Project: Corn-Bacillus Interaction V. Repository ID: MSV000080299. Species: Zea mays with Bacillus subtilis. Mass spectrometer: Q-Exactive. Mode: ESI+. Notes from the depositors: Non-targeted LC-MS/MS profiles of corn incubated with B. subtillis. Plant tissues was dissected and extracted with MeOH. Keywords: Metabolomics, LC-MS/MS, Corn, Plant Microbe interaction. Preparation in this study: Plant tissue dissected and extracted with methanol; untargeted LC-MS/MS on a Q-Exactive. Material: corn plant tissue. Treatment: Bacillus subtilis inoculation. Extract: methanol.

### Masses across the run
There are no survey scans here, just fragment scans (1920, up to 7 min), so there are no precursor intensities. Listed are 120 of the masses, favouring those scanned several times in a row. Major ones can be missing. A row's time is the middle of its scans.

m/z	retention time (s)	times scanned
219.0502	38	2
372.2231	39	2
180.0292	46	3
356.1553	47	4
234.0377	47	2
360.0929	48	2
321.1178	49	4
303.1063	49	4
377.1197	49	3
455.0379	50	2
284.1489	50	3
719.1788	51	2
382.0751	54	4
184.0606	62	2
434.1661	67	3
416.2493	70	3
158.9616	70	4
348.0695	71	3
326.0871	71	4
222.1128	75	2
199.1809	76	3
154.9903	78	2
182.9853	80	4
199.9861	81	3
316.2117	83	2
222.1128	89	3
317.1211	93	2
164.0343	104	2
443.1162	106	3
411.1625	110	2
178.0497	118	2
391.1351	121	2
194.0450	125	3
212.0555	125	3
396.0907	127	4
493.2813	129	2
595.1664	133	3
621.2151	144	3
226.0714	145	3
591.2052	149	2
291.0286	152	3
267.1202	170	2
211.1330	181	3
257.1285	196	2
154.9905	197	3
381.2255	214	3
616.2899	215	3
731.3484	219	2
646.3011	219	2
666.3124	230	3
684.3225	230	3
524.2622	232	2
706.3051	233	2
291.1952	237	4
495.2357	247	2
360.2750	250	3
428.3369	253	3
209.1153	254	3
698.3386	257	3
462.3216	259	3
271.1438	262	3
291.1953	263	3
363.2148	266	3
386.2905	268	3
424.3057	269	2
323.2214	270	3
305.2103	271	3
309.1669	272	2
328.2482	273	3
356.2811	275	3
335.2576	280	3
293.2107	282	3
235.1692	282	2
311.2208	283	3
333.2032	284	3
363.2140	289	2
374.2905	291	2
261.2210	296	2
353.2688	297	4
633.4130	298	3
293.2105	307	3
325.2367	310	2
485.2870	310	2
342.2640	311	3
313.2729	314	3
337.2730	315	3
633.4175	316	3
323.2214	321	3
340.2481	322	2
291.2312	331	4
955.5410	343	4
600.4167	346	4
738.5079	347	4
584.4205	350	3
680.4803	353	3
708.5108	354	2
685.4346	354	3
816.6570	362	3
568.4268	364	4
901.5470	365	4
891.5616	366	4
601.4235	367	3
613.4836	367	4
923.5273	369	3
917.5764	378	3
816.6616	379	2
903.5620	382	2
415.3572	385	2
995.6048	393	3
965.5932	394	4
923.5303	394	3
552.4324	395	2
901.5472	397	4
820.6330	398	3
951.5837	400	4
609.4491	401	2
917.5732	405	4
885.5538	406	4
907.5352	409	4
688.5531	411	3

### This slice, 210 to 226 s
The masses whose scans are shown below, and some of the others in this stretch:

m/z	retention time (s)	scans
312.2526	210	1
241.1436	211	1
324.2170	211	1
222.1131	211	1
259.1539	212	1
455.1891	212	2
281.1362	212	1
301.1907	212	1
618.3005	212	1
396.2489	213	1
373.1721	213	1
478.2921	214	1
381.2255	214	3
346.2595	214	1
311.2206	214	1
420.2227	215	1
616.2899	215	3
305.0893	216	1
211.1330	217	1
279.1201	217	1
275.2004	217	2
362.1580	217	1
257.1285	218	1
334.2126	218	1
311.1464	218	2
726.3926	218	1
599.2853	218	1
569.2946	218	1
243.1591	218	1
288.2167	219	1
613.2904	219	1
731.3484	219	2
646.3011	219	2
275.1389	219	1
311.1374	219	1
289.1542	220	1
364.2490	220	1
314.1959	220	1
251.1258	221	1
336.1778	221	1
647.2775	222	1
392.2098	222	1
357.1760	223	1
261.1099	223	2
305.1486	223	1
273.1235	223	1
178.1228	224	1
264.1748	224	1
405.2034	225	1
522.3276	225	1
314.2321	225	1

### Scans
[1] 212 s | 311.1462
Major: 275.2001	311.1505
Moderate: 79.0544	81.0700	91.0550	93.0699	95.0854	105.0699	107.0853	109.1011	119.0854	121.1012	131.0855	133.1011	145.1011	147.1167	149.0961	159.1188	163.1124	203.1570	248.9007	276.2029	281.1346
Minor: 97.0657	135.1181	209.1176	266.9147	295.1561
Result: Neutral losses: CH2O to 281.1346. Small ions: 147.1167 C11H15+, 145.1011 C11H13+, 133.1011 C10H13+, 131.0855 C10H11+, 119.0854 C9H11+, 109.1011 C8H13+, 107.0853 C8H11+, 105.0699 C8H9+, 97.0657 C6H9O+, 95.0854 C7H11+, 93.0699 C7H9+, 91.0550 C7H7+, 81.0700 C6H9+, 79.0544 C6H7+. Formula: undetermined. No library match.

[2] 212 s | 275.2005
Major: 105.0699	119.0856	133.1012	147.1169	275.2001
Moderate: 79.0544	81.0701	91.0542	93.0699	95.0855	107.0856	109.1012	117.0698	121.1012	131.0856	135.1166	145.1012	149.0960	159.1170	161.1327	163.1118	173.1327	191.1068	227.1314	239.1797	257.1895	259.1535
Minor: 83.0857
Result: Ion formula C18H27O2+; adduct and structure open. Confidence 1.00.
Peaks:
m/z 275.2001 precursor
m/z 257.1895 C18H25O+ loss of H2O
m/z 239.1797 C18H23+ loss of 2 H2O
m/z 191.1068 C12H15O2+ loss of C6H12
m/z 173.1327 C13H17+ loss of C5H10O2
m/z 163.1118 C11H15O+ loss of C7H12O
m/z 161.1327 C12H17+ loss of C6H10O2
m/z 159.1170 C12H15+ loss of C6H12O2
m/z 149.0960 C10H13O+ loss of C8H14O
m/z 147.1169 C11H15+ loss of C7H12O2
m/z 145.1012 C11H13+ loss of C7H14O2
m/z 135.1166 C10H15+ loss of C8H12O2
m/z 133.1012 C10H13+ loss of C8H14O2
m/z 131.0856 C10H11+ loss of C8H16O2
m/z 119.0856 C9H11+ loss of C9H16O2
m/z 117.0698 C9H9+ loss of C9H18O2
m/z 109.1012 C8H13+ loss of C10H14O2
m/z 107.0856 C8H11+ loss of C10H16O2
m/z 105.0699 C8H9+ loss of C10H18O2
m/z 95.0855 C7H11+ loss of C11H16O2
m/z 93.0699 C7H9+ loss of C11H18O2
m/z 91.0542 C7H7+ loss of C11H20O2
m/z 83.0857 C6H11+ loss of C12H16O2
m/z 81.0701 C6H9+ loss of C12H18O2
m/z 79.0544 C6H7+ loss of C12H20O2

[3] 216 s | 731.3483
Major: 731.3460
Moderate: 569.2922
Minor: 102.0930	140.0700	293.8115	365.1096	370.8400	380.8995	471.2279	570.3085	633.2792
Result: Likely formula C33H56O16 ([M+Na]+, ion C33H56NaO16+). This ion alone may not settle the call. Confidence 0.77.
Peaks:
m/z 731.3460 precursor
m/z 633.2792 C29H45O15+
m/z 569.2922 C27H46NaO11+ loss of C6H10O5
m/z 365.1096 C14H21O11+

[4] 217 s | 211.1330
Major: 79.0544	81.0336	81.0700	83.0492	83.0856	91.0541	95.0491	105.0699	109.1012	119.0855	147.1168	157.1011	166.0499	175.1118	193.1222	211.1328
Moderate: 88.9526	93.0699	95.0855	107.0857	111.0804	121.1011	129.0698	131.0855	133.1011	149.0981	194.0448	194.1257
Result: Ion formula C12H19O3+; adduct and structure open. Confidence 1.00.
Peaks:
m/z 211.1328 precursor
m/z 193.1222 C12H17O2+ loss of H2O
m/z 175.1118 C12H15O+ loss of 2 H2O
m/z 157.1011 C12H13+ loss of 3 H2O
m/z 147.1168 C11H15+ loss of CH2O2 + H2O
m/z 133.1011 C10H13+ loss of C2H6O3
m/z 131.0855 C10H11+
m/z 129.0698 C10H9+
m/z 119.0855 C9H11+ loss of C3H8O3
m/z 111.0804 C7H11O+ loss of C5H8O2
m/z 109.1012 C8H13+ loss of C4H6O3
m/z 107.0857 C8H11+ loss of C4H8O3
m/z 105.0699 C8H9+ loss of C4H10O3
m/z 95.0855 C7H11+ loss of C5H8O3
m/z 95.0491 C6H7O+ loss of C6H12O2
m/z 93.0699 C7H9+ loss of C5H10O3
m/z 91.0541 C7H7+ loss of C5H12O3
m/z 83.0856 C6H11+ loss of C6H8O3
m/z 83.0492 C5H7O+ loss of C7H12O2
m/z 81.0700 C6H9+ loss of C6H10O3
m/z 81.0336 C5H5O+ loss of C7H14O2
m/z 79.0544 C6H7+ loss of C6H12O3

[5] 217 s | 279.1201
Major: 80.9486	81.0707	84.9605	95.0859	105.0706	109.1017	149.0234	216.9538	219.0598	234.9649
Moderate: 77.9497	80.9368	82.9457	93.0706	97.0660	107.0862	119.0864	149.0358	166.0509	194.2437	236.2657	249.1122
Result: Small ions: 119.0864 C9H11+, 109.1017 C8H13+, 107.0862 C8H11+, 105.0706 C8H9+, 95.0859 C7H11+, 93.0706 C7H9+, 81.0707 C6H9+. Formula: undetermined. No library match.

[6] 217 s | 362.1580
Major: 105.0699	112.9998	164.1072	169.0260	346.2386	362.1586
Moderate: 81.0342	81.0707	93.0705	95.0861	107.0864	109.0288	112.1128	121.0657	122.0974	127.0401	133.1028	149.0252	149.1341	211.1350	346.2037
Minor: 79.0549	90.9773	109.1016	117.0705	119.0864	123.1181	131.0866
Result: Small ions: 122.0974 C8H12N+, 121.0657 C8H9O+, 119.0864 C9H11+, 117.0705 C9H9+, 112.1128 C7H14N+, 109.1016 C8H13+, 109.0288 C6H5O2+, 107.0864 C8H11+, 105.0699 C8H9+, 95.0861 C7H11+, 93.0705 C7H9+, 81.0707 C6H9+, 81.0342 C5H5O+, 79.0549 C6H7+. Formula: undetermined. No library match.

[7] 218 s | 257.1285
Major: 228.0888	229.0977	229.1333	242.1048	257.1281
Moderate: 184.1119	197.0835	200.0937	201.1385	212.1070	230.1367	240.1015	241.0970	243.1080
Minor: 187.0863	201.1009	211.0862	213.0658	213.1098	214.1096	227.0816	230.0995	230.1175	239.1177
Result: Ion formula C15H17N2O2+; adduct and structure open. Confidence 1.00.
Peaks:
m/z 257.1281 precursor
m/z 242.1048 C14H14N2O2+•
m/z 241.0970 C14H13N2O2+ loss of CH4
m/z 240.1015 C15H14NO2+ loss of NH3
m/z 239.1177 C15H15N2O+ loss of H2O
m/z 230.1175 C14H16NO2+ loss of HCN
m/z 229.1333 C14H17N2O+ loss of CO
m/z 229.0977 C13H13N2O2+ loss of C2H4
m/z 228.0888 C13H12N2O2+•
m/z 227.0816 C13H11N2O2+ loss of C2H6
m/z 213.0658 C12H9N2O2+ loss of C3H8
m/z 212.1070 C14H14NO+ loss of CH3NO
m/z 211.0862 C13H11N2O+ loss of C2H6O
m/z 201.1385 C13H17N2+ loss of C2O2
m/z 201.1009 C12H13N2O+ loss of C3H4O
m/z 200.0937 C12H12N2O+•
m/z 187.0863 C11H11N2O+ loss of C4H6O
m/z 184.1119 C13H14N+ loss of C2H3NO2

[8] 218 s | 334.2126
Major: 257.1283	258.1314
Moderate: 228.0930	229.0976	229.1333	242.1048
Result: Ion formula probably C18H28N3O3+. Confidence 0.80.
Peaks:
m/z 257.1283 C15H17N2O2+
m/z 229.1333 C14H17N2O+ loss of C4H11NO2

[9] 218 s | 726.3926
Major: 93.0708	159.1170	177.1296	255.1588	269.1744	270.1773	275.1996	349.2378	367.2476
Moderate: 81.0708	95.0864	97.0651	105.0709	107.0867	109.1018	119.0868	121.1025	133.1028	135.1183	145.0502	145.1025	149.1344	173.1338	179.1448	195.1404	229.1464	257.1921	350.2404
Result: Appears at about the same time as scan 3, and together they fit one molecule, C33H56O16, as [M+Na]+ there and [M+NH4]+ here. The ion is then C33H60NO16+.
Peaks:
m/z 367.2476 C21H35O5+
m/z 349.2378 C21H33O4+
m/z 275.1996 C18H27O2+
m/z 269.1744 C15H25O4+
m/z 255.1588 C14H23O4+
m/z 229.1464 C15H19NO+•
m/z 159.1170 C12H15+
m/z 145.0502 C6H9O4+
m/z 109.1018 C8H13+
m/z 105.0709 C8H9+
m/z 97.0651 C6H9O+
m/z 95.0864 C7H11+
m/z 93.0708 C7H9+
m/z 81.0708 C6H9+

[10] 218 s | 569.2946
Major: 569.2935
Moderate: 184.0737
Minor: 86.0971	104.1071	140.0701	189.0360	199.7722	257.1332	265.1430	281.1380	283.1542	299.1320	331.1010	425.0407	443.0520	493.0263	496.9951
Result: Small ions: 104.1071 C5H14NO+, 86.0971 C5H12N+. Formula: undetermined. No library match.

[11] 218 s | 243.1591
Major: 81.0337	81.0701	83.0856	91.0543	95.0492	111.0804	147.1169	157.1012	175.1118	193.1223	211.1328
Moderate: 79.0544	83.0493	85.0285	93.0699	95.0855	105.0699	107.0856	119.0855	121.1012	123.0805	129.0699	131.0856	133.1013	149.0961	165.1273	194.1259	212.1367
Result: Likely formula C13H22O4 ([M+H]+, ion C13H23O4+). Confidence 0.96.
Peaks:
m/z 211.1328 C12H19O3+ loss of CH4O
m/z 193.1223 C12H17O2+
m/z 175.1118 C12H15O+
m/z 165.1273 C11H17O+ loss of C2H6O3
m/z 157.1012 C12H13+
m/z 149.0961 C10H13O+
m/z 147.1169 C11H15+
m/z 133.1013 C10H13+
m/z 131.0856 C10H11+
m/z 129.0699 C10H9+
m/z 123.0805 C8H11O+ loss of C5H12O3
m/z 119.0855 C9H11+
m/z 111.0804 C7H11O+ loss of C6H12O3
m/z 107.0856 C8H11+ loss of C5H12O4
m/z 105.0699 C8H9+
m/z 95.0855 C7H11+ loss of C6H12O4
m/z 95.0492 C6H7O+ loss of C7H16O3
m/z 93.0699 C7H9+ loss of C6H14O4
m/z 91.0543 C7H7+
m/z 85.0285 C4H5O2+ loss of C9H18O2
m/z 83.0856 C6H11+ loss of C7H12O4
m/z 83.0493 C5H7O+ loss of C8H16O3
m/z 81.0701 C6H9+ loss of C7H14O4
m/z 81.0337 C5H5O+ loss of C8H18O3
m/z 79.0544 C6H7+ loss of C7H16O4

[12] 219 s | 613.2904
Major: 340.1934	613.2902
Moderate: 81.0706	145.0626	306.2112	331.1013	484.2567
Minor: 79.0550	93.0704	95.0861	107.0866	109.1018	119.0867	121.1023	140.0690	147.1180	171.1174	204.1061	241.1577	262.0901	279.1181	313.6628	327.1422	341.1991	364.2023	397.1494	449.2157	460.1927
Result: Small ions: 171.1174 C13H15+, 109.1018 C8H13+, 107.0866 C8H11+, 95.0861 C7H11+, 93.0704 C7H9+, 81.0706 C6H9+, 79.0550 C6H7+. Formula: undetermined. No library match.

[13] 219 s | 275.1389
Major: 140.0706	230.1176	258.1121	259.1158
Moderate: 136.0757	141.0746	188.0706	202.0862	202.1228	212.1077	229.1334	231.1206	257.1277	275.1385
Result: Ion formula C15H19N2O3+; adduct and structure open. Confidence 0.98.
Peaks:
m/z 275.1385 precursor
m/z 258.1121 C15H16NO3+ loss of NH3
m/z 257.1277 C15H17N2O2+ loss of H2O
m/z 230.1176 C14H16NO2+ loss of CH3NO
m/z 229.1334 C14H17N2O+ loss of CH2O2
m/z 212.1077 C14H14NO+ loss of CH5NO2
m/z 202.1228 C13H16NO+ loss of C2H3NO2
m/z 202.0862 C12H12NO2+ loss of C3H7NO
m/z 188.0706 C11H10NO2+ loss of C4H9NO
m/z 140.0706 C7H10NO2+ loss of C8H9NO
m/z 136.0757 C8H10NO+ loss of C7H9NO2

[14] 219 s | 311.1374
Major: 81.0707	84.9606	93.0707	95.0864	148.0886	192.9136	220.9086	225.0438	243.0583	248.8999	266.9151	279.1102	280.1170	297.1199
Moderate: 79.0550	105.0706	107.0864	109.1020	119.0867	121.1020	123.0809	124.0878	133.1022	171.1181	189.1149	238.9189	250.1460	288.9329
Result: Likely formula C16H20N2O3 ([M+Na]+, ion C16H20N2NaO3+). This ion alone may not settle the call. Confidence 0.78.
Peaks:
m/z 297.1199 C15H18N2NaO3+ loss of CH2
m/z 280.1170 C15H17N2NaO2+•
m/z 279.1102 C15H16N2NaO2+ loss of CH4O
m/z 189.1149 C12H15NO+•
m/z 148.0886 C10H12O+•
m/z 133.1022 C10H13+ loss of C6H7N2NaO3
m/z 123.0809 C8H11O+ loss of C8H9N2NaO2
m/z 109.1020 C8H13+
m/z 107.0864 C8H11+
m/z 105.0706 C8H9+
m/z 95.0864 C7H11+
m/z 93.0707 C7H9+
m/z 81.0707 C6H9+
m/z 79.0550 C6H7+

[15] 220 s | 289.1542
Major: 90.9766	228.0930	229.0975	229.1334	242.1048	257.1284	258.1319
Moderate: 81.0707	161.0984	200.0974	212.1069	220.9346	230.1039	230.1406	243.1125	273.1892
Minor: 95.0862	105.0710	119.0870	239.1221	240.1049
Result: Appears at about the same time as scan 14, and the two masses fit one molecule, C16H20N2O3, as [M+Na]+ there and [M+H]+ here. The ion is then C16H21N2O3+.
Peaks:
m/z 257.1284 C15H17N2O2+ loss of CH4O
m/z 243.1125 C14H15N2O2+ loss of C2H6O
m/z 242.1048 C14H14N2O2+•
m/z 229.1334 C14H17N2O+ loss of C2H4O2
m/z 229.0975 C13H13N2O2+ loss of C3H8O
m/z 212.1069 C14H14NO+ loss of C2H7NO2
m/z 95.0862 C7H11+ loss of C9H10N2O3
m/z 81.0707 C6H9+

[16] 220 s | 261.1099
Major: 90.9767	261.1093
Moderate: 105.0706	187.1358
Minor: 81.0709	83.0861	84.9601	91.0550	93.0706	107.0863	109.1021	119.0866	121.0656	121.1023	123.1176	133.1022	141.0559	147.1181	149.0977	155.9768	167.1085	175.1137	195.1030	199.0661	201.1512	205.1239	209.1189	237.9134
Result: Ion formula probably C13H18NaO4+. This ion alone may not settle the call.

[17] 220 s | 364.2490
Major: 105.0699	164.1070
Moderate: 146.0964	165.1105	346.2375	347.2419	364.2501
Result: Ion formula probably C21H34NO4+. Confidence 0.65.
Peaks:
m/z 364.2501 precursor
m/z 346.2375 C21H32NO3+ loss of H2O
m/z 164.1070 C10H14NO+
m/z 146.0964 C10H12N+
m/z 105.0699 C8H9+

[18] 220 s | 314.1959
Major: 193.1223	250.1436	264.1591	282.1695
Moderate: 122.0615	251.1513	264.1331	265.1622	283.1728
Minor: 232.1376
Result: Ion formula probably C16H28NO5+. Confidence 0.51.
Peaks:
m/z 282.1695 C15H24NO4+ loss of CH4O
m/z 264.1591 C15H22NO3+
m/z 250.1436 C14H20NO3+
m/z 193.1223 C12H17O2+ loss of C4H11NO3

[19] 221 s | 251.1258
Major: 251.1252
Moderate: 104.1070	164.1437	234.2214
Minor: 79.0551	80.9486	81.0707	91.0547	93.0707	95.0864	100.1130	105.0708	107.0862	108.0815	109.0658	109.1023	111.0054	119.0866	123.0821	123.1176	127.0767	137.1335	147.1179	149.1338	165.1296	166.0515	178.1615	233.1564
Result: Ion formula C12H20NaO4+; adduct and structure open. This ion alone may not settle the call.

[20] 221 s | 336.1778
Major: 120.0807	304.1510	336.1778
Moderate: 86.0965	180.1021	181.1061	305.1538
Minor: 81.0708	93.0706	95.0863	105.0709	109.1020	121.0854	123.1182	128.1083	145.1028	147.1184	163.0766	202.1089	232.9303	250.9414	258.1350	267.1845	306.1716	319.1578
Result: Neutral losses: CH4O to 304.1510. Small ions: 120.0807 C8H10N+, 109.1020 C8H13+, 105.0709 C8H9+, 95.0863 C7H11+, 93.0706 C7H9+, 86.0965 C5H12N+, 81.0708 C6H9+. Formula: undetermined. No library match.

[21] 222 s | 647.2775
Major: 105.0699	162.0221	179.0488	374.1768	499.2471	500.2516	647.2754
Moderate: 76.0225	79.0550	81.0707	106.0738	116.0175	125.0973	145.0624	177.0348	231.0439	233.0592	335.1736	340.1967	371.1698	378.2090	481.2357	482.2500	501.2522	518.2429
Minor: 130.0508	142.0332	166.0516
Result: Small ions: 130.0508 C5H8NO3+, 105.0699 C8H9+, 81.0707 C6H9+, 79.0550 C6H7+. Formula: undetermined. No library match.

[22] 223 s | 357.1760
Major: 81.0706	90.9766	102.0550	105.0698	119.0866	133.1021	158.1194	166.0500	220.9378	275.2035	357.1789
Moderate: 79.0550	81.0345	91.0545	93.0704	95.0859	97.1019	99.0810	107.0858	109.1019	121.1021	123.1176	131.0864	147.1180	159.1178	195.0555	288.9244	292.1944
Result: Ion formula probably C18H26N2NaO4+. This ion alone may not settle the call. Confidence 0.53.
Peaks:
m/z 357.1789 precursor
m/z 195.0555 C12H7N2O+
m/z 166.0500 C8H8NO3+ loss of C10H18NNaO
m/z 159.1178 C12H15+ loss of C6H11N2NaO4
m/z 133.1021 C10H13+
m/z 131.0864 C10H11+
m/z 123.1176 C9H15+
m/z 109.1019 C8H13+
m/z 107.0858 C8H11+
m/z 105.0698 C8H9+
m/z 102.0550 C4H8NO2+
m/z 99.0810 C6H11O+
m/z 97.1019 C7H13+
m/z 95.0859 C7H11+
m/z 93.0704 C7H9+
m/z 91.0545 C7H7+
m/z 81.0706 C6H9+
m/z 81.0345 C5H5O+
m/z 79.0550 C6H7+

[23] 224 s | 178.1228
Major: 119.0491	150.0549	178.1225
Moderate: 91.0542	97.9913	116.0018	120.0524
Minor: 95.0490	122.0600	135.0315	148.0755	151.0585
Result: Ion formula C11H16NO+; adduct and structure open. Confidence 0.96.
Peaks:
m/z 178.1225 precursor
m/z 148.0755 C9H10NO+ loss of C2H6
m/z 122.0600 C7H8NO+ loss of C4H8
m/z 119.0491 C8H7O+ loss of C3H9N
m/z 95.0490 C6H7O+ loss of C5H9N
m/z 91.0542 C7H7+ loss of C4H9NO

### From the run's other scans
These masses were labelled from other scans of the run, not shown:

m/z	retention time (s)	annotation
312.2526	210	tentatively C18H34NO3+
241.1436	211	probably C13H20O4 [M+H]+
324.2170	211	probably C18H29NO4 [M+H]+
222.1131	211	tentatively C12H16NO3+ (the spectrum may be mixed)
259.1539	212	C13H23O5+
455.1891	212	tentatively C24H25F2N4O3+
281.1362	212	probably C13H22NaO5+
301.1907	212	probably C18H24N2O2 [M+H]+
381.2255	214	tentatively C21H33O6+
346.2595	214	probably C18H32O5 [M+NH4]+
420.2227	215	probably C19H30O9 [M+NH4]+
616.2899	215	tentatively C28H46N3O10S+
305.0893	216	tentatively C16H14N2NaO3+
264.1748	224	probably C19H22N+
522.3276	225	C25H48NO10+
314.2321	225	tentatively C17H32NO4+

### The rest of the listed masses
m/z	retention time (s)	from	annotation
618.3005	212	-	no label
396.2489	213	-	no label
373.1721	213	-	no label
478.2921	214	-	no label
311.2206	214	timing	probably [M+H-H2O]+ of the molecule that gives 346.2595 (C18H32O5)
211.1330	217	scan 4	C12H19O3+
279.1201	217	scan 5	no label
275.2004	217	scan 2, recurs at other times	C18H27O2+ (perhaps background, or a peak's tail)
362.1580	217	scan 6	no label
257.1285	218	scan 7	C15H17N2O2+
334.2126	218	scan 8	tentatively C18H28N3O3+
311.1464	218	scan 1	no label
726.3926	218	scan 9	probably C33H56O16 [M+NH4]+
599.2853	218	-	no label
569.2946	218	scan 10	no label
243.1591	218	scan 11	probably C13H22O4 [M+H]+
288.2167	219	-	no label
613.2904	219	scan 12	no label
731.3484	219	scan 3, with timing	probably [M+Na]+ of the molecule that gives 726.3926 (C33H56O16)
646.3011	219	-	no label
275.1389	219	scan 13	C15H19N2O3+
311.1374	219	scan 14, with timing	probably [M+Na]+ of the molecule that gives 289.1542 (C16H20N2O3)
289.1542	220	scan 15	probably C16H20N2O3 [M+H]+
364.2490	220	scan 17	tentatively C21H34NO4+
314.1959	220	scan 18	tentatively C16H28NO5+
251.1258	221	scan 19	probably C12H20NaO4+
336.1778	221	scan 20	no label
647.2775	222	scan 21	no label
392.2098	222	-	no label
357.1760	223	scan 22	tentatively C18H26N2NaO4+
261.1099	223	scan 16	tentatively C13H18NaO4+
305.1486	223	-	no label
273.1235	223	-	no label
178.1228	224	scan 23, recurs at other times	C11H16NO+ (perhaps background, or a peak's tail)
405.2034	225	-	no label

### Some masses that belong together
- At 214 s, 2 masses probably come from one molecule, C18H32O5: 346.2595 [M+NH4]+ and 311.2206 [M+H-H2O]+.
- At 218 s, 2 masses probably come from one molecule, C33H56O16: 726.3926 [M+NH4]+ and 731.3484 [M+Na]+.
- At 220 s, 2 masses probably come from one molecule, C16H20N2O3: 289.1542 [M+H]+ and 311.1374 [M+Na]+.